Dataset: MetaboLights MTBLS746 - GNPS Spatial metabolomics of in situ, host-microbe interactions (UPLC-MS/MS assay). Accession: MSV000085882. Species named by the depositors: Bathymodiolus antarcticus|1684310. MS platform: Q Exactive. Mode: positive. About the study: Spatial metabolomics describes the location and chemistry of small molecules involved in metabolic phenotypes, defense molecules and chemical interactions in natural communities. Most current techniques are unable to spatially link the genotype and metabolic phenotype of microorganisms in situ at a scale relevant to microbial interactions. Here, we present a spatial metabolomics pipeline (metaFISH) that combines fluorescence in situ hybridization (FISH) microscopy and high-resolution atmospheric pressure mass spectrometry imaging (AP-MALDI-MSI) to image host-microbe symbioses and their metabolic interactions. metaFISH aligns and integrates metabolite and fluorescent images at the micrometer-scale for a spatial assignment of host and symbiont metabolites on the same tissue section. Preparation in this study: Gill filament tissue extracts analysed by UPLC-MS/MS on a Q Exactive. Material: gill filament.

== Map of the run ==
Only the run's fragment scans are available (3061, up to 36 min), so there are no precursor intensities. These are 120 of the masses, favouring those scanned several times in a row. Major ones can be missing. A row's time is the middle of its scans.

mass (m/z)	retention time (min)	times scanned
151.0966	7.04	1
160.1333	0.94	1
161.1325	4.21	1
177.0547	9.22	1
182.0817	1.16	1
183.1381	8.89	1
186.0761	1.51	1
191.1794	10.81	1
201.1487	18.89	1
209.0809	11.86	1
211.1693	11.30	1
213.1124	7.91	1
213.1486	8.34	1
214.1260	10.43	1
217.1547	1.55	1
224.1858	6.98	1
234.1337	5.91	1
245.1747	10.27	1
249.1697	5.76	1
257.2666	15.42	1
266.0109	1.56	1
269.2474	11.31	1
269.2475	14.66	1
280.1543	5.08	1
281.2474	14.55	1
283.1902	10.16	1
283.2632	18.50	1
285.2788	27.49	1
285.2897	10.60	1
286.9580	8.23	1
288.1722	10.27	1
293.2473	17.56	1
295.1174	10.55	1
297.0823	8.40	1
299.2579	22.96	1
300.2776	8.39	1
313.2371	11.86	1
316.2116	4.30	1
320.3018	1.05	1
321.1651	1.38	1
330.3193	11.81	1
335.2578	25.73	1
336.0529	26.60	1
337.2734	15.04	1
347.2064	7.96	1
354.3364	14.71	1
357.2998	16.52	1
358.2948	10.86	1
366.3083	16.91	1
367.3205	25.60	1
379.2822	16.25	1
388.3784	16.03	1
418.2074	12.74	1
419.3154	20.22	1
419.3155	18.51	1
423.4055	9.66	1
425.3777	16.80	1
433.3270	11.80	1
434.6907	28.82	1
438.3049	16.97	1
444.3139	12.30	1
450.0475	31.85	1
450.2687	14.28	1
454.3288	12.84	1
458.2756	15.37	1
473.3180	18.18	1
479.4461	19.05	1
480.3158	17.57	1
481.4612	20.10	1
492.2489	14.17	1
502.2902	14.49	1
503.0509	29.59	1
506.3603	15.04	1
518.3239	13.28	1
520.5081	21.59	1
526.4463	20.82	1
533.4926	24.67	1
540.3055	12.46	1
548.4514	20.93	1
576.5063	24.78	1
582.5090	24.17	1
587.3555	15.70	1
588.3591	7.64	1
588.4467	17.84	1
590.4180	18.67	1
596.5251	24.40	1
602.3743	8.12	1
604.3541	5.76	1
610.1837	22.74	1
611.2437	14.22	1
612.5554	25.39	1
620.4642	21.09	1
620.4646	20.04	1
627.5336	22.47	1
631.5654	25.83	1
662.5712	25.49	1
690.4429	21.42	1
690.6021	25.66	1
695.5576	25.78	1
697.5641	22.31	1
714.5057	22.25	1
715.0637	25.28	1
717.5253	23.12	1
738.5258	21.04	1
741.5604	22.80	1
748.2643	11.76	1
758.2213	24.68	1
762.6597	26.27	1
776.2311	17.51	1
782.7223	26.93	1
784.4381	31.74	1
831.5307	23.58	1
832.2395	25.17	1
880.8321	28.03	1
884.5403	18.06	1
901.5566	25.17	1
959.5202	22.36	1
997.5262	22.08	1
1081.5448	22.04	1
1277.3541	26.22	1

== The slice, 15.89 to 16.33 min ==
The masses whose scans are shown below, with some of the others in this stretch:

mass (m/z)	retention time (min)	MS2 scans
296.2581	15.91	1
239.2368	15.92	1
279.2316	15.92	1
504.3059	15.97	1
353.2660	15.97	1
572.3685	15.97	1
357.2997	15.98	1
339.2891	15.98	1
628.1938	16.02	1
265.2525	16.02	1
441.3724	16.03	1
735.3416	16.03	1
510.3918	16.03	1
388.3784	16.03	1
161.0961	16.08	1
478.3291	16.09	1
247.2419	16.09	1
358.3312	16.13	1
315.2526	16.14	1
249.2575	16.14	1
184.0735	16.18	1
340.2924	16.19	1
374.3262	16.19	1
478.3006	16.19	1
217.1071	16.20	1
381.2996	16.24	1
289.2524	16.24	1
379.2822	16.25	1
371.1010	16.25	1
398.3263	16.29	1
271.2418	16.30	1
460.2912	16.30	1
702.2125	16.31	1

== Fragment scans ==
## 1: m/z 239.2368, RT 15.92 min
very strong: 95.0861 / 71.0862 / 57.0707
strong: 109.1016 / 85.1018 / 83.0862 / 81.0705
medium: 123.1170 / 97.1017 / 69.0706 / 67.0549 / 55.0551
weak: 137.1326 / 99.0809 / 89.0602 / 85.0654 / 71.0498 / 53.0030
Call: Ion formula C16H31O+; adduct and structure open. Estimated probability 1.00.
Assigned peaks: 55.0551 C4H7+; 57.0707 C4H9+; 67.0549 C5H7+; 69.0706 C5H9+; 71.0862 C5H11+; 81.0705 C6H9+; 83.0862 C6H11+; 85.1018 C6H13+; 95.0861 C7H11+; 97.1017 C7H13+; 109.1016 C8H13+; 123.1170 C9H15+

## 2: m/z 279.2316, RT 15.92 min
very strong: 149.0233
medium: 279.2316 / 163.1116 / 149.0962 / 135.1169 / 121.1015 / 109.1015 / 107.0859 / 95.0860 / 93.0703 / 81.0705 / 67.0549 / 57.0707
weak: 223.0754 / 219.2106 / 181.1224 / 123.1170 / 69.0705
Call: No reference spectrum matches. Formula: undetermined. Small ions: 149.0962 C10H13O+, 135.1169 C10H15+, 121.1015 C9H13+, 109.1015 C8H13+, 107.0859 C8H11+, 95.0860 C7H11+, 93.0703 C7H9+, 81.0705 C6H9+, 67.0549 C5H7+.

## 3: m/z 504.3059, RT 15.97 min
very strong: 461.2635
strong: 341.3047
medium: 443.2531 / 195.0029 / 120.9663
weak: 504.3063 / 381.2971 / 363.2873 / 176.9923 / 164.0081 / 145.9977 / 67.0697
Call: [M+Na]+ of LPE 18:0, C23H48NO7P; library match, given at the level the spectrum supports.
Assigned peaks: 145.9977 C2H6NNaO3P+; 164.0081 C2H8NNaO4P+; 176.9923 C3H7NaO5P+; 195.0029 C3H9NaO6P+; 363.2873 C21H40NaO3+; 443.2531 C21H41NaO6P+ loss of C2H7NO; 461.2635 C21H43NaO7P+ loss of C2H5N; 504.3063 C23H48NNaO7P+ precursor

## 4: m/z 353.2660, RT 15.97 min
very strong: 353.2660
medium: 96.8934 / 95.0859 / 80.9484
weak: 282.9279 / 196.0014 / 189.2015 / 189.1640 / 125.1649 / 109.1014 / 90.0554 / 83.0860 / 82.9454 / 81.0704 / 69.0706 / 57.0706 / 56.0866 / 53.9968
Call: Ion formula C19H38NaO4+; adduct and structure open. Another ion of the same compound would help confirm this.

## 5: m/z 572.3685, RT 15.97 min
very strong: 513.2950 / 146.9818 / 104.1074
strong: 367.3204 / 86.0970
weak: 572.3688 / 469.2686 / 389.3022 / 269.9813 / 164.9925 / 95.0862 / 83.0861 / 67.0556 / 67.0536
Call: Ion C28H56NNaO7P+, likely [M+Na]+ of C28H56NO7P; structure open. Estimated probability 0.97.
Assigned peaks: 86.0970 C5H12N+; 104.1074 C5H14NO+; 146.9818 C2H5NaO4P+; 513.2950 C25H47NaO7P+ loss of C3H9N; 572.3688 C28H56NNaO7P+ precursor

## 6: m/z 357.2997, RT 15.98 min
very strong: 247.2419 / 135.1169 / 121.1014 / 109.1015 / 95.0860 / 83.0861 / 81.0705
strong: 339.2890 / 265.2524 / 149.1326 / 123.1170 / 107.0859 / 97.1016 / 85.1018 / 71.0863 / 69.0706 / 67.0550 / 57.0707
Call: Lipid MG 18:1 (C21H40O4, [M+H]+); chains and positions are not fixed. Estimated probability 0.97.
Assigned peaks: 57.0707 C4H9+; 67.0550 C5H7+; 69.0706 C5H9+; 71.0863 C5H11+; 81.0705 C6H9+; 83.0861 C6H11+; 85.1018 C6H13+; 95.0860 C7H11+; 97.1016 C7H13+; 107.0859 C8H11+; 109.1015 C8H13+; 121.1014 C9H13+; 123.1170 C9H15+; 135.1169 C10H15+; 149.1326 C11H17+; 247.2419 C18H31+; 265.2524 C18H33O+ loss of C3H8O3

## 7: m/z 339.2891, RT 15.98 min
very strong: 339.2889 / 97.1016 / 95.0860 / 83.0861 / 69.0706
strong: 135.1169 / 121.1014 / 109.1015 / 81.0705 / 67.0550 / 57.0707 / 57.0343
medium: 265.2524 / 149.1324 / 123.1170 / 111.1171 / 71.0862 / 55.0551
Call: Ion formula C21H39O3+; adduct and structure open. Estimated probability 1.00.
Assigned peaks: 55.0551 C4H7+; 57.0343 C3H5O+; 57.0707 C4H9+; 67.0550 C5H7+; 69.0706 C5H9+; 71.0862 C5H11+; 81.0705 C6H9+; 83.0861 C6H11+; 95.0860 C7H11+; 97.1016 C7H13+; 109.1015 C8H13+; 111.1171 C8H15+; 121.1014 C9H13+; 123.1170 C9H15+; 135.1169 C10H15+; 149.1324 C11H17+; 265.2524 C18H33O+ loss of C3H6O2; 339.2889 C21H39O3+ precursor

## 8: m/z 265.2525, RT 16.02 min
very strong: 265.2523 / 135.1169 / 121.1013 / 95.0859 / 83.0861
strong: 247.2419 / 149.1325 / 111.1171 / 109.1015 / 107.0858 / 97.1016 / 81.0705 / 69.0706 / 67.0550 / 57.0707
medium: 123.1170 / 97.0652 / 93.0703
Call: Ion formula C18H33O+; adduct and structure open. Estimated probability 1.00. Class: Fatty Acyls.
Assigned peaks: 57.0707 C4H9+; 67.0550 C5H7+; 69.0706 C5H9+; 81.0705 C6H9+; 83.0861 C6H11+; 93.0703 C7H9+; 95.0859 C7H11+; 97.0652 C6H9O+; 97.1016 C7H13+; 107.0858 C8H11+; 109.1015 C8H13+; 111.1171 C8H15+; 121.1013 C9H13+; 123.1170 C9H15+; 135.1169 C10H15+; 149.1325 C11H17+; 247.2419 C18H31+ loss of H2O; 265.2523 C18H33O+ precursor

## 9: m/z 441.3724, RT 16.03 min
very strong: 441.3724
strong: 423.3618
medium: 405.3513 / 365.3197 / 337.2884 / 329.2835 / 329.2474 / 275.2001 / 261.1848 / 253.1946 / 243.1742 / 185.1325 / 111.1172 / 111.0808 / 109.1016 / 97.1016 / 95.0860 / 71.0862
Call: Ion formula C30H49O2+; adduct and structure open. Estimated probability 0.98.
Assigned peaks: 71.0862 C5H11+; 95.0860 C7H11+; 97.1016 C7H13+; 109.1016 C8H13+; 111.0808 C7H11O+; 111.1172 C8H15+; 185.1325 C14H17+; 243.1742 C17H23O+; 261.1848 C17H25O2+; 329.2474 C22H33O2+; 405.3513 C30H45+ loss of 2 H2O; 423.3618 C30H47O+ loss of H2O; 441.3724 C30H49O2+ precursor

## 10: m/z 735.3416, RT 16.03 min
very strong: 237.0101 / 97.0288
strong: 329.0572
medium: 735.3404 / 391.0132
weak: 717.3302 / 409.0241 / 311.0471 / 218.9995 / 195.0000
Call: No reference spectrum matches. Tentative formulas, best first: C32H56NaO17+, score 0.18. Small ions: 97.0288 C5H5O2+.

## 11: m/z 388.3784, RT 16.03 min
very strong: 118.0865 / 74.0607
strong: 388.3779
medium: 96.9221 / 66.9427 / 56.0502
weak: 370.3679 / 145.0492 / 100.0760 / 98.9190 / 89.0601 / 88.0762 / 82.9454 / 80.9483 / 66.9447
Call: Ion C23H50NO3+; neutral C23H49NO3, RDBE 0; structure open.
Assigned peaks: 56.0502 C3H6N+; 74.0607 C3H8NO+; 100.0760 C5H10NO+; 118.0865 C5H12NO2+; 388.3779 C23H50NO3+ precursor

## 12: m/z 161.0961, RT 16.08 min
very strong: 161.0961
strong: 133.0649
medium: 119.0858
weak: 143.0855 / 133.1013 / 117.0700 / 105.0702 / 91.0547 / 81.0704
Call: Ion formula C11H13O+; adduct and structure open. Estimated probability 1.00.
Assigned peaks: 91.0547 C7H7+ loss of C4H6O; 105.0702 C8H9+ loss of C3H4O; 119.0858 C9H11+ loss of C2H2O; 133.0649 C9H9O+ loss of C2H4; 133.1013 C10H13+ loss of CO; 143.0855 C11H11+ loss of H2O; 161.0961 C11H13O+ precursor

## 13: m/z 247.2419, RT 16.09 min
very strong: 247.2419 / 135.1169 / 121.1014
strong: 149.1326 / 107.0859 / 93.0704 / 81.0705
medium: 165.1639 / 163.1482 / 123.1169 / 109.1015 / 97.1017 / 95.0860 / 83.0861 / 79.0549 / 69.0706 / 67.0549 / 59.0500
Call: Ion formula C18H31+; adduct and structure open. Estimated probability 1.00.
Assigned peaks: 67.0549 C5H7+; 69.0706 C5H9+; 79.0549 C6H7+; 81.0705 C6H9+; 83.0861 C6H11+; 93.0704 C7H9+; 95.0860 C7H11+; 97.1017 C7H13+; 107.0859 C8H11+; 109.1015 C8H13+; 121.1014 C9H13+; 123.1169 C9H15+; 135.1169 C10H15+; 149.1326 C11H17+ loss of C7H14; 163.1482 C12H19+ loss of C6H12; 165.1639 C12H21+ loss of C6H10; 247.2419 C18H31+ precursor

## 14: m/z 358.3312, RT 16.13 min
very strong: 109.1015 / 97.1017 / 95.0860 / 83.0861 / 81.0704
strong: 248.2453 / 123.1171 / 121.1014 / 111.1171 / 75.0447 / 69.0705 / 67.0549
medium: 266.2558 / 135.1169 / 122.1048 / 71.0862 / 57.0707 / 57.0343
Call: Ion C21H44NO3+, likely [M+NH4]+ of C21H40O3; structure open. Estimated probability 0.86.
Assigned peaks: 57.0343 C3H5O+; 57.0707 C4H9+; 67.0549 C5H7+; 69.0705 C5H9+; 71.0862 C5H11+; 75.0447 C3H7O2+; 81.0704 C6H9+; 83.0861 C6H11+; 95.0860 C7H11+; 97.1017 C7H13+; 109.1015 C8H13+; 111.1171 C8H15+; 121.1014 C9H13+; 123.1171 C9H15+; 135.1169 C10H15+

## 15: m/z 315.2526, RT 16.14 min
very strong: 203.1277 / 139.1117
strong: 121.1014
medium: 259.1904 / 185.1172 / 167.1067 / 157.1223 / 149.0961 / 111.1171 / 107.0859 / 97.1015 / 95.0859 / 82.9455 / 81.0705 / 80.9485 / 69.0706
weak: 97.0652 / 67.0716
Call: Ion C18H35O4+, likely [M+H]+ of C18H34O4; structure open. Estimated probability 0.99.
Candidates for C18H34O4 [M+H]+, with the chance of each: Dibutyl sebacate, CCCCOC(=O)CCCCCCCCC(=O)OCCCC: 0.27; bis(2-methylpropyl) decanedioate, CC(C)COC(=O)CCCCCCCCC(=O)OCC(C)C: 0.06; 1-O-butyl 10-O-(2-methylpropyl) decanedioate, CCCCOC(=O)CCCCCCCCC(=O)OCC(C)C: 0.03; something else: 0.64
Assigned peaks: 69.0706 C5H9+; 81.0705 C6H9+; 95.0859 C7H11+; 97.0652 C6H9O+; 97.1015 C7H13+; 107.0859 C8H11+; 111.1171 C8H15+; 121.1014 C9H13+; 139.1117 C9H15O+; 149.0961 C10H13O+; 157.1223 C9H17O2+; 167.1067 C10H15O2+; 185.1172 C10H17O3+; 203.1277 C10H19O4+; 259.1904 C14H27O4+ loss of C4H8

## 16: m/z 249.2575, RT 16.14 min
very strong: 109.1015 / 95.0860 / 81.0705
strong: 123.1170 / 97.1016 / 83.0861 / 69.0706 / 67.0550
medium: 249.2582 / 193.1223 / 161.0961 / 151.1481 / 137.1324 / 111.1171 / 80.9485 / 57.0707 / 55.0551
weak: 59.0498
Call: Ion formula C18H33+; adduct and structure open. Estimated probability 1.00.
Assigned peaks: 55.0551 C4H7+; 57.0707 C4H9+; 67.0550 C5H7+; 69.0706 C5H9+; 81.0705 C6H9+; 83.0861 C6H11+; 95.0860 C7H11+; 97.1016 C7H13+; 109.1015 C8H13+; 111.1171 C8H15+; 123.1170 C9H15+; 137.1324 C10H17+; 151.1481 C11H19+ loss of C7H14; 249.2582 C18H33+ precursor

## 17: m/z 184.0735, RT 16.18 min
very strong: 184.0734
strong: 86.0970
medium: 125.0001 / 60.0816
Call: Ion formula C5H15NO4P+; adduct and structure open. Estimated probability 1.00.
Candidates for C5H14NO4P [M]+, with the chance of each: Phosphocholine, C[N+](C)(C)CCOP(=O)([O-])O: 0.48; something else: 0.52
Assigned peaks: 60.0816 C3H10N+; 86.0970 C5H12N+ loss of H3PO4; 125.0001 C2H6O4P+ loss of C3H9N; 184.0734 C5H15NO4P+ precursor

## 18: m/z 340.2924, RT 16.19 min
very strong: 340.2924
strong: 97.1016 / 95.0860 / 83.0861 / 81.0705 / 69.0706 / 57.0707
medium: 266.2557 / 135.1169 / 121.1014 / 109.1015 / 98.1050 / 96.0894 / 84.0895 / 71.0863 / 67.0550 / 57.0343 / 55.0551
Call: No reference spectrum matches. Formula: undetermined. Small ions: 135.1169 C10H15+, 121.1014 C9H13+, 109.1015 C8H13+, 97.1016 C7H13+, 95.0860 C7H11+, 83.0861 C6H11+, 81.0705 C6H9+, 71.0863 C5H11+, 69.0706 C5H9+, 67.0550 C5H7+.

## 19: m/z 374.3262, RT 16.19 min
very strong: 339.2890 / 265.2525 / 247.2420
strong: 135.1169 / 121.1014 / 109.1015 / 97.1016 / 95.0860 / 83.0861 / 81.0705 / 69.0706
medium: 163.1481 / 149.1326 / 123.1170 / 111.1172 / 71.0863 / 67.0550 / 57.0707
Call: Lipid MG 18:1 (C21H40O4, [M+NH4]+), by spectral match.
Assigned peaks: 71.0863 C5H11+; 81.0705 C6H9+; 83.0861 C6H11+; 95.0860 C7H11+; 97.1016 C7H13+; 109.1015 C8H13+; 111.1172 C8H15+; 121.1014 C9H13+; 123.1170 C9H15+; 135.1169 C10H15+; 149.1326 C11H17+; 163.1481 C12H19+; 247.2420 C18H31+; 265.2525 C18H33O+

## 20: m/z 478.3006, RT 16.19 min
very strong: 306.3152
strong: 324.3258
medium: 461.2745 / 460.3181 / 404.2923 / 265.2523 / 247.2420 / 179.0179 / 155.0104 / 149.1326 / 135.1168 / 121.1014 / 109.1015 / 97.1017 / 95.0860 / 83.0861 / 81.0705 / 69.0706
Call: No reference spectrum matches. Formula: undetermined. Small ions: 149.1326 C11H17+, 135.1168 C10H15+, 121.1014 C9H13+, 109.1015 C8H13+, 97.1017 C7H13+, 95.0860 C7H11+, 83.0861 C6H11+, 81.0705 C6H9+, 69.0706 C5H9+.

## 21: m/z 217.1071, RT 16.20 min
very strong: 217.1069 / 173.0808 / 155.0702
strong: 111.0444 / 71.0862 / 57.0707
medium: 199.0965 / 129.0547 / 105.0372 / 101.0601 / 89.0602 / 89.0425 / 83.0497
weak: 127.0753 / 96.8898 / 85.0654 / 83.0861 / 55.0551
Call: Ion formula C10H17O5+; adduct and structure open. Estimated probability 0.99.
Assigned peaks: 57.0707 C4H9+; 71.0862 C5H11+; 83.0497 C5H7O+; 89.0602 C4H9O2+; 101.0601 C5H9O2+; 111.0444 C6H7O2+; 129.0547 C6H9O3+ loss of C4H8O2; 155.0702 C8H11O3+ loss of C2H6O2; 173.0808 C8H13O4+ loss of C2H4O; 199.0965 C10H15O4+ loss of H2O; 217.1069 C10H17O5+ precursor

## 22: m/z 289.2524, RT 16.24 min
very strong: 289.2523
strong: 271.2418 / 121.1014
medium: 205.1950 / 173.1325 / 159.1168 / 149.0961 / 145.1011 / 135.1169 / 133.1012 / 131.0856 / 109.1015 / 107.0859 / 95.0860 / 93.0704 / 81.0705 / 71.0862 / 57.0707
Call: Ion formula C20H33O+; adduct and structure open. Estimated probability 1.00. Class: Fatty Acyls.
Assigned peaks: 57.0707 C4H9+; 71.0862 C5H11+; 81.0705 C6H9+; 93.0704 C7H9+; 95.0860 C7H11+; 107.0859 C8H11+; 109.1015 C8H13+; 121.1014 C9H13+; 131.0856 C10H11+; 133.1012 C10H13+; 135.1169 C10H15+; 145.1011 C11H13+; 149.0961 C10H13O+; 159.1168 C12H15+; 173.1325 C13H17+; 205.1950 C15H25+ loss of C5H8O; 289.2523 C20H33O+ precursor

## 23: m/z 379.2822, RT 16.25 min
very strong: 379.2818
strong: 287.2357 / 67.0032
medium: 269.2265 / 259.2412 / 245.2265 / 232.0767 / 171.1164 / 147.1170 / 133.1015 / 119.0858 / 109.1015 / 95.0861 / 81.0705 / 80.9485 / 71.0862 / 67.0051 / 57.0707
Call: Elutes with scan 19, and the two masses fit one molecule, C21H40O4, as [M+NH4]+ there and [M+Na]+ here. Probably MG 18:1, C21H40O4, as [M+Na]+. Another ion of the same compound would help confirm this. Estimated probability 0.90.
Assigned peaks: 57.0707 C4H9+; 71.0862 C5H11+; 81.0705 C6H9+; 95.0861 C7H11+; 109.1015 C8H13+; 119.0858 C9H11+; 133.1015 C10H13+; 147.1170 C11H15+; 171.1164 C13H15+; 245.2265 C18H29+; 269.2265 C20H29+; 287.2357 C18H32NaO+ loss of C3H8O3; 379.2818 C21H40NaO4+ precursor

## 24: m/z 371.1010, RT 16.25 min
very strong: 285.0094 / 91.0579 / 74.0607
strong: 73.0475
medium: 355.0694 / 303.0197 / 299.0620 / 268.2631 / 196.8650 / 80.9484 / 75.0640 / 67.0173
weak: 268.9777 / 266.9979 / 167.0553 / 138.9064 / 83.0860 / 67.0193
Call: Likely metal adduct ion. Estimated probability 0.95.

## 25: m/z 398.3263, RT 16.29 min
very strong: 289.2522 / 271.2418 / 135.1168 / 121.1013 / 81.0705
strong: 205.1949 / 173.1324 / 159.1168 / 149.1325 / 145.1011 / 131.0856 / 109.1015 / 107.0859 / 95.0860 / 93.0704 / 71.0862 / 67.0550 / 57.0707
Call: Ion C23H44NO4+, likely [M+NH4]+ of C23H40O4; structure open. Estimated probability 0.92.
Assigned peaks: 57.0707 C4H9+; 67.0550 C5H7+; 71.0862 C5H11+; 81.0705 C6H9+; 93.0704 C7H9+; 95.0860 C7H11+; 107.0859 C8H11+; 109.1015 C8H13+; 121.1013 C9H13+; 131.0856 C10H11+; 135.1168 C10H15+; 145.1011 C11H13+; 149.1325 C11H17+; 159.1168 C12H15+; 173.1324 C13H17+; 205.1949 C15H25+; 271.2418 C20H31+

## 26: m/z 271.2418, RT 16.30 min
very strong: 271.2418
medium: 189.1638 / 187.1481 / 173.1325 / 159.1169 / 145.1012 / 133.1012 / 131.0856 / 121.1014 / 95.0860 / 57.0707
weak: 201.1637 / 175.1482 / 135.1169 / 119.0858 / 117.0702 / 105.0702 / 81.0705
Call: Ion formula C20H31+; adduct and structure open. Estimated probability 1.00.
Assigned peaks: 57.0707 C4H9+; 81.0705 C6H9+; 95.0860 C7H11+; 105.0702 C8H9+; 117.0702 C9H9+; 119.0858 C9H11+; 121.1014 C9H13+; 131.0856 C10H11+; 133.1012 C10H13+; 135.1169 C10H15+; 145.1012 C11H13+; 159.1169 C12H15+; 173.1325 C13H17+ loss of C7H14; 175.1482 C13H19+ loss of C7H12; 187.1481 C14H19+ loss of C6H12; 189.1638 C14H21+ loss of C6H10; 201.1637 C15H21+ loss of C5H10; 271.2418 C20H31+ precursor

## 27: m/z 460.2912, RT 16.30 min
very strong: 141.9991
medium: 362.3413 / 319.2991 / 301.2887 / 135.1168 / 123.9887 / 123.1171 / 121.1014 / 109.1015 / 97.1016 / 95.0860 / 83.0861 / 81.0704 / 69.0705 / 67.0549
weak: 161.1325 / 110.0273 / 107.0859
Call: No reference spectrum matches. Tentative formulas, best first: C24H46NO3S2+, score 0.76. The first would be C24H45NO3S2 as [M+H]+. If C24H46NO3S2+: assigned product ions: 141.9991 C2H8NO2S2+, 135.1168 C10H15+, 123.9887 C2H6NOS2+, 123.1171 C9H15+, 121.1014 C9H13+, 110.0273 C2H8NO2S+, 109.1015 C8H13+, 107.0859 C8H11+, 97.1016 C7H13+, 95.0860 C7H11+, 83.0861 C6H11+, 81.0704 C6H9+, 69.0705 C5H9+, 67.0549 C5H7+.

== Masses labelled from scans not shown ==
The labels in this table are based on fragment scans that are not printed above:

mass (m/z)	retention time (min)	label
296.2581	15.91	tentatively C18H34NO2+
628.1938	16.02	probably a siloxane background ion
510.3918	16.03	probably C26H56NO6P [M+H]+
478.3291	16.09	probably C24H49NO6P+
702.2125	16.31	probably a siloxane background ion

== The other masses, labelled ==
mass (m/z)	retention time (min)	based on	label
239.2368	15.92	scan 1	C16H31O+
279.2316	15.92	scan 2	no label
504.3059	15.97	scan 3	putatively LPE 18:0, C23H48NO7P [M+Na]+
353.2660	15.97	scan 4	probably C19H38NaO4+
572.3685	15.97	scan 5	probably C28H56NO7P [M+Na]+
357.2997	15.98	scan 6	MG 18:1, C21H40O4 [M+H]+
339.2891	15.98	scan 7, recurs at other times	C21H39O3+ (perhaps background, or a peak's tail)
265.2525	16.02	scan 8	C18H33O+
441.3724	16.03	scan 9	C30H49O2+
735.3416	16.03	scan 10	no label
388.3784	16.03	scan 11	C23H50NO3+
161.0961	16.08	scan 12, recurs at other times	C11H13O+ (perhaps background, or a peak's tail)
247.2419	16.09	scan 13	C18H31+
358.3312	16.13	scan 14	probably C21H40O3 [M+NH4]+
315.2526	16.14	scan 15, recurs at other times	probably C18H34O4 [M+H]+ (perhaps background, or a peak's tail)
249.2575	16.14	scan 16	C18H33+
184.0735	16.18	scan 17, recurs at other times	C5H15NO4P+ (perhaps background, or a peak's tail)
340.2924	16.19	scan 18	no label
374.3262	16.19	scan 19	putatively MG 18:1, C21H40O4 [M+NH4]+
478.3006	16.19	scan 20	no label
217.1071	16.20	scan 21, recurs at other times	C10H17O5+ (perhaps background, or a peak's tail)
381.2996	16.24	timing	probably [M+H]+ of the molecule that gives 398.3263 (C23H40O4)
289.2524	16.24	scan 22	C20H33O+
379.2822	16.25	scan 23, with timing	probably [M+Na]+ of the molecule that gives 374.3262 (putatively MG 18:1)
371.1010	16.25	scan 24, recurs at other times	probably a metal adduct ion (perhaps background, or a peak's tail)
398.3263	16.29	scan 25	probably C23H40O4 [M+NH4]+
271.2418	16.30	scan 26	C20H31+
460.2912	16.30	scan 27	no label

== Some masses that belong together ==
- At 16.19 min, 2 masses probably come from one molecule, putatively MG 18:1 (C21H40O4): 374.3262 [M+NH4]+ and 379.2822 [M+Na]+.
- At 16.29 min, 2 masses probably come from one molecule, C23H40O4: 398.3263 [M+NH4]+ and 381.2996 [M+H]+.